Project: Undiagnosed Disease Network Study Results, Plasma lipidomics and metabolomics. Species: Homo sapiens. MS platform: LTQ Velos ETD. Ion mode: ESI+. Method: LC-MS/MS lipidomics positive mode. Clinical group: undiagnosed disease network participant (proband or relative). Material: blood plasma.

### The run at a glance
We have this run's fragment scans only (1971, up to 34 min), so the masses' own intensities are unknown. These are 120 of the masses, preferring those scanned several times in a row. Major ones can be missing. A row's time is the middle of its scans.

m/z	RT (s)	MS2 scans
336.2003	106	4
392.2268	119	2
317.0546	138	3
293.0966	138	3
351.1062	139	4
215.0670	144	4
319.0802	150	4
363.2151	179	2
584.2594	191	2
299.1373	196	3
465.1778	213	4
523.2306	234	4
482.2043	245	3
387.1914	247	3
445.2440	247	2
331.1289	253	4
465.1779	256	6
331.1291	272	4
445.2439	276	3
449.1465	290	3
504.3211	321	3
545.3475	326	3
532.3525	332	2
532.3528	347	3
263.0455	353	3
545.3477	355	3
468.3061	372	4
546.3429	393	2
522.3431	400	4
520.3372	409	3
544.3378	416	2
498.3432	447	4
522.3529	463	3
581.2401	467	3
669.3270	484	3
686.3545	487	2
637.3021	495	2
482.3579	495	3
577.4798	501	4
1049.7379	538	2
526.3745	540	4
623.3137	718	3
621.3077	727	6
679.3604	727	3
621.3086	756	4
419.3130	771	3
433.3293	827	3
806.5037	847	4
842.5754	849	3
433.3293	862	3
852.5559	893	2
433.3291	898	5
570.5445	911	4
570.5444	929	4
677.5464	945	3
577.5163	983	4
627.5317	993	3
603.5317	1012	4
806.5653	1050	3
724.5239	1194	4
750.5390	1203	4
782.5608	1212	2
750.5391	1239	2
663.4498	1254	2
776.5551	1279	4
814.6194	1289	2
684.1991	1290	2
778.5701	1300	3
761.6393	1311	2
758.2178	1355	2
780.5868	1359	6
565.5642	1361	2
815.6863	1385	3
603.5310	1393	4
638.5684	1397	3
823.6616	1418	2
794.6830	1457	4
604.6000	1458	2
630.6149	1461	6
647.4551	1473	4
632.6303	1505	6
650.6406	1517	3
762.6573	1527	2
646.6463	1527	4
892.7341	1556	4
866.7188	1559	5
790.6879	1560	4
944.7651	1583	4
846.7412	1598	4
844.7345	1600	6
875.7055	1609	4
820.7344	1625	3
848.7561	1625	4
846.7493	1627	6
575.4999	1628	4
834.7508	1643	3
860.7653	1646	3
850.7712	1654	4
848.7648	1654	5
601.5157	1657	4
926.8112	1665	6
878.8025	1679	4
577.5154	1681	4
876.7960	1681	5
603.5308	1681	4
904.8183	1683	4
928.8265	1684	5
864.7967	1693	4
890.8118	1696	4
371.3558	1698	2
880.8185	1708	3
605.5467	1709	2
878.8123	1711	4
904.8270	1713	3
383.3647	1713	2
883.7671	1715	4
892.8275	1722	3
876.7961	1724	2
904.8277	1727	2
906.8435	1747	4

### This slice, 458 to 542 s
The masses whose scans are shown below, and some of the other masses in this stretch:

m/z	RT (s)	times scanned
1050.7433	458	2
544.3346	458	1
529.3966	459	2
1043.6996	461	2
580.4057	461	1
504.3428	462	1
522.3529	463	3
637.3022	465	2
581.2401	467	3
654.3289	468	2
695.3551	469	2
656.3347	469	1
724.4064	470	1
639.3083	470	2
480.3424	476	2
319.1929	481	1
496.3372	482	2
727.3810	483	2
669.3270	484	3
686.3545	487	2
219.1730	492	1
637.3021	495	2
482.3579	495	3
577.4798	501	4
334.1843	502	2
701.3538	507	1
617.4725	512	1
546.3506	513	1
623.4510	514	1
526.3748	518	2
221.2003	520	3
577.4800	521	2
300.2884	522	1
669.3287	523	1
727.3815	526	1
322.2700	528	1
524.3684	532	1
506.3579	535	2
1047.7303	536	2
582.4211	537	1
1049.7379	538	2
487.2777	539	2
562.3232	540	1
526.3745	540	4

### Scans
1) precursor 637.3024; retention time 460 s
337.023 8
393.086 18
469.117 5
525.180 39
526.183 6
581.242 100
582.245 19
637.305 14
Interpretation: Best ion formula, uncertain: C33H51O8P2+.
Fragment ions:
  337.023: C11H15O8P2+
  393.086: C15H23O8P2+
  469.117: C21H27O8P2+
  525.180: C25H35O8P2+
  581.242: C29H43O8P2+
  637.305: precursor
Ranked candidates for C33H50O8P2 [M+H]+:
  0.47 CC(C)(C)c1ccc(OP2(=O)OCC3(CO2)COP(=O)(Oc2ccc(C(C)(C)C)cc2C(C)(C)C)OC3)c(C(C)(C)C)c1
  0.53 something else

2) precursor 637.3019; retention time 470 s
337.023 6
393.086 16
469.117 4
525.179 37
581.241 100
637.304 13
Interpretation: Best ion formula, uncertain: C33H51O8P2+. This ion alone may not settle the call.
Fragment ions:
  337.023: C11H15O8P2+
  393.086: C15H23O8P2+
  469.117: C21H27O8P2+
  525.179: C25H35O8P2+
  581.241: C29H43O8P2+
  637.304: precursor

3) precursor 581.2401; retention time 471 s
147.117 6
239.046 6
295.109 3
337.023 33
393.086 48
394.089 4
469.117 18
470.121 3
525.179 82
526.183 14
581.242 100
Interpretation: Neutral losses: C4H8 to 525.179. Low-mass fragments fit 147.117 C11H15+. Tentative formulas, best first: C30H37N4O6S+ 0.08. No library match.

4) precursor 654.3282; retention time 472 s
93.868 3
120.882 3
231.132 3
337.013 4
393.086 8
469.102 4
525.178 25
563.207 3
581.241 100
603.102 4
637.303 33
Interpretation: Best ion formula, uncertain: C33H54NO8P2+.
Fragment ions:
  393.086: C15H23O8P2+
  525.178: C25H35O8P2+
  581.241: C29H43O8P2+
  637.303: C33H51O8P2+
Ranked candidates for C33H50O8P2 [M+NH4]+:
  0.33 CC(C)(C)c1ccc(OP2(=O)OCC3(CO2)COP(=O)(Oc2ccc(C(C)(C)C)cc2C(C)(C)C)OC3)c(C(C)(C)C)c1
  0.67 something else

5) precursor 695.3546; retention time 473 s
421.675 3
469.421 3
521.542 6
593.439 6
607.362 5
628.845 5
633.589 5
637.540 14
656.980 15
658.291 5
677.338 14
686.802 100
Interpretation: Best ion formula, uncertain: C35H57N2O8P2+. This ion alone may not settle the call. Much of the strong signal is not assigned to this ion.

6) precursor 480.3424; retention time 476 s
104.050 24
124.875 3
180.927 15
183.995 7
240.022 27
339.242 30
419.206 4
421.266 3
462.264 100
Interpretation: Ion formula C24H51NO6P+; adduct and structure open. A better scan would help confirm this.

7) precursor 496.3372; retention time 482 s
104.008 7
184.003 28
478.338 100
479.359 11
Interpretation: Ion formula C24H51NO7P+; adduct and structure open. Much of the strong signal is not assigned to this ion.

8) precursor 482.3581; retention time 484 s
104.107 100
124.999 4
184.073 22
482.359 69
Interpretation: Likely the lipid LPC O-16:0 (C24H52NO6P, [M+H]+).
Fragment ions:
  104.107: C5H14NO+
  124.999: C2H6O4P+
  184.073: C5H15NO4P+
  482.359: precursor

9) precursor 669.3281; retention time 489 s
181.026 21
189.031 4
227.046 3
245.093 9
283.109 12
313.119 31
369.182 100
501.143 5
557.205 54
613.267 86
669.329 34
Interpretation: Neutral losses: C4H8 to 613.267. Tentative formulas, best first: C34H55O9P2+ 0.30. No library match.

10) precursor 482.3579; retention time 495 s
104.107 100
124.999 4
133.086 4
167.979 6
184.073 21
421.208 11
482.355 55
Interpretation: Tentative formulas, best first: C24H53NO6P+ 0.70. Top candidate: [M+H]+ of C24H52NO6P. If C24H53NO6P+: assigned ions: 184.073 C5H15NO4P+, 104.107 C5H14NO+. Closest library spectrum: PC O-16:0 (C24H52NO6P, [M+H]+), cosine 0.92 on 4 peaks; too weak to name it.

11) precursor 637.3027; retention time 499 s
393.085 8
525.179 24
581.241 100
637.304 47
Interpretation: Neutral losses: C4H8 to 581.241. Tentative formulas, best first: C29H49O15+ 0.90. Top candidate: [M+H]+ of C29H48O15. If C29H49O15+: assigned product ions: 581.241 C25H41O15+, 525.179 C21H33O15+, 393.085 C11H21O15+. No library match.

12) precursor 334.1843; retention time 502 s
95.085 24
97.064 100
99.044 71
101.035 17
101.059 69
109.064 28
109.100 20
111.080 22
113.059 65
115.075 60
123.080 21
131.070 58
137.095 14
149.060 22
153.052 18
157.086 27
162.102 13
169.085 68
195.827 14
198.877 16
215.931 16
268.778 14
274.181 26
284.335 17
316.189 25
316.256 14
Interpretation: Best ion formula, uncertain: C15H28NO7+. The call may need more than this one scan.
Fragment ions:
  95.085: C7H11+
  97.064: C6H9O+
  99.044: C5H7O2+
  101.059: C5H9O2+
  109.064: C7H9O+
  109.100: C8H13+
  111.080: C7H11O+
  113.059: C6H9O2+
  115.075: C6H11O2+
  123.080: C8H11O+
  131.070: C6H11O3+
  137.095: C9H13O+
  149.060: C9H9O2+
  157.086: C8H13O3+
  169.085: C9H13O3+

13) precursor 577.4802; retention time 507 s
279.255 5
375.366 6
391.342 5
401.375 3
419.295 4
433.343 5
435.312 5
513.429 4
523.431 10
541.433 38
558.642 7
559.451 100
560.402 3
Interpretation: Ion formula C36H65O5+; adduct and structure open. A better scan would help confirm this. Much of the strong signal is not assigned to this ion.

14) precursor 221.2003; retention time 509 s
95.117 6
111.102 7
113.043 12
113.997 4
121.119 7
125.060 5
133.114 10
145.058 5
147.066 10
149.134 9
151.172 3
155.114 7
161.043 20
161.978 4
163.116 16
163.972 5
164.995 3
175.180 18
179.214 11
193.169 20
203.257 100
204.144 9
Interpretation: Neutral losses: C2H4 to 193.169. Formula: undetermined. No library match.

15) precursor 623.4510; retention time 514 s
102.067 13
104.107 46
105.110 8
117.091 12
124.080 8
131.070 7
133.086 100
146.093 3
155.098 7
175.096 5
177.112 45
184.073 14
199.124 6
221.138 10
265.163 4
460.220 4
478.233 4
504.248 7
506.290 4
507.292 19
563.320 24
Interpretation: Low-mass fragments fit 133.086 C6H13O3+, 131.070 C6H11O3+, 117.091 C6H13O2+, 104.107 C5H14NO+. Often a marker: 133.086 (polyethylene glycol unit), 104.107 (choline); isomers are possible. Formula: undetermined. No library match.

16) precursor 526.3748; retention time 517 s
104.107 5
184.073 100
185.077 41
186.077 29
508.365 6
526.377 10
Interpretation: Ion formula C26H55NO7P+; adduct and structure open. The selected precursor is its M+2 isotope peak.

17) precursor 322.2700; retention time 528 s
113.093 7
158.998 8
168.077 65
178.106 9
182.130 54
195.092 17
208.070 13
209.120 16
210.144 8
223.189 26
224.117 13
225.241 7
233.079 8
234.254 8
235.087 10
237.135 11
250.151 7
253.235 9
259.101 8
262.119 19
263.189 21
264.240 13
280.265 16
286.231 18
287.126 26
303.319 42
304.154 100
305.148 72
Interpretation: Ion formula C18H37NNaO2+; adduct and structure open. This ion alone may not settle the call.

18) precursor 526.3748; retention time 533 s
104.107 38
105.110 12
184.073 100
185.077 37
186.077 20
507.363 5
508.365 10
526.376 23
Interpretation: Ion formula C26H55NO7P+; adduct and structure open. The selected precursor is its M+2 isotope peak.

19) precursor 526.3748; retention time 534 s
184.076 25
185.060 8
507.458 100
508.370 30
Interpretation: Best ion formula, uncertain: C26H55NO7P+. The selected precursor is its M+2 isotope peak.

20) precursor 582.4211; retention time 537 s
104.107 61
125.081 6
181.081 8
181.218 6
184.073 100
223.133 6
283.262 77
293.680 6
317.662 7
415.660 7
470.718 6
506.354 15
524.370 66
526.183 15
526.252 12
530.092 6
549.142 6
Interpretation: Low-mass fragments fit 125.081 C5H9N4+, 104.107 C5H14NO+. Often a marker: 104.107 (choline); isomers are possible. Formula: undetermined. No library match.

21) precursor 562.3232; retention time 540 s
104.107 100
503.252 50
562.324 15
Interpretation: A weak lead: LPC 18:0, C26H54NO7P, [M+K]+.
Fragment ions:
  104.107: C5H14NO+
  503.252: C23H45KO7P+
  562.324: precursor

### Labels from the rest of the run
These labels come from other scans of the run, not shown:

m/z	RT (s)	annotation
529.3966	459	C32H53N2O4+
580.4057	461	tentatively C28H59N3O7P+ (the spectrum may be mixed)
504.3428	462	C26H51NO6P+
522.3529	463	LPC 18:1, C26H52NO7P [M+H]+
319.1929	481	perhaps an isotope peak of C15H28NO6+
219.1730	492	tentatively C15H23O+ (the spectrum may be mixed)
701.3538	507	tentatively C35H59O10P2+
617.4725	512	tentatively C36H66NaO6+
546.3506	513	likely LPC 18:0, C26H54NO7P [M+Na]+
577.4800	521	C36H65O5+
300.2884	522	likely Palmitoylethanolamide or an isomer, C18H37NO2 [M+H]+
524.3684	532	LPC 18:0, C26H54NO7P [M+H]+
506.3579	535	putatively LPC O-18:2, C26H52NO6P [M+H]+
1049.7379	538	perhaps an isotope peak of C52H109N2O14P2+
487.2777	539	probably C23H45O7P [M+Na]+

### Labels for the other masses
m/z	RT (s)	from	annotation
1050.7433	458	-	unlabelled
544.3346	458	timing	probably [M+Na]+ of the molecule that gives 522.3529 (LPC 18:1)
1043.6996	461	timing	probably [2M+H]+ of the molecule that gives 522.3529 (LPC 18:1)
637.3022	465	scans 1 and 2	tentatively C33H51O8P2+
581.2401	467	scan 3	unlabelled
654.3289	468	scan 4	tentatively C33H54NO8P2+
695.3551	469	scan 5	tentatively C35H57N2O8P2+ (the spectrum may be mixed)
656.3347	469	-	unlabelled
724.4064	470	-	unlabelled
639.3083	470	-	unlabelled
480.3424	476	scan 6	probably C24H51NO6P+
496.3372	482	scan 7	probably C24H51NO7P+ (the spectrum may be mixed)
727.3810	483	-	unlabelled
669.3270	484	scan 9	unlabelled
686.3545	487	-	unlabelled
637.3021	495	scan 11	unlabelled
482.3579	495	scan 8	likely LPC O-16:0, C24H52NO6P [M+H]+
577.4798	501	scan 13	probably C36H65O5+ (the spectrum may be mixed)
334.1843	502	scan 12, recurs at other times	tentatively C15H28NO7+ (perhaps background, or a peak's tail)
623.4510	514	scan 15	unlabelled
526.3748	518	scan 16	perhaps an isotope peak of C26H55NO7P+
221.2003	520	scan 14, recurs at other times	unlabelled (perhaps background, or a peak's tail)
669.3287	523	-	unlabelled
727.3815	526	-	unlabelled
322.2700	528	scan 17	probably C18H37NNaO2+
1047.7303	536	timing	probably [2M+H]+ of the molecule that gives 524.3684 (LPC 18:0)
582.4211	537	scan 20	unlabelled
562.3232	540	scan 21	tentatively LPC 18:0, C26H54NO7P [M+K]+
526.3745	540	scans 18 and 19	perhaps an isotope peak of C26H55NO7P+

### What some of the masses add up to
- At 463 s, 3 masses probably come from one molecule, LPC 18:1 (C26H52NO7P): 522.3529 [M+H]+, 544.3346 [M+Na]+ and 1043.6996 [2M+H]+.
- At 532 s, 2 masses probably come from one molecule, LPC 18:0 (C26H54NO7P): 524.3684 [M+H]+ and 1047.7303 [2M+H]+.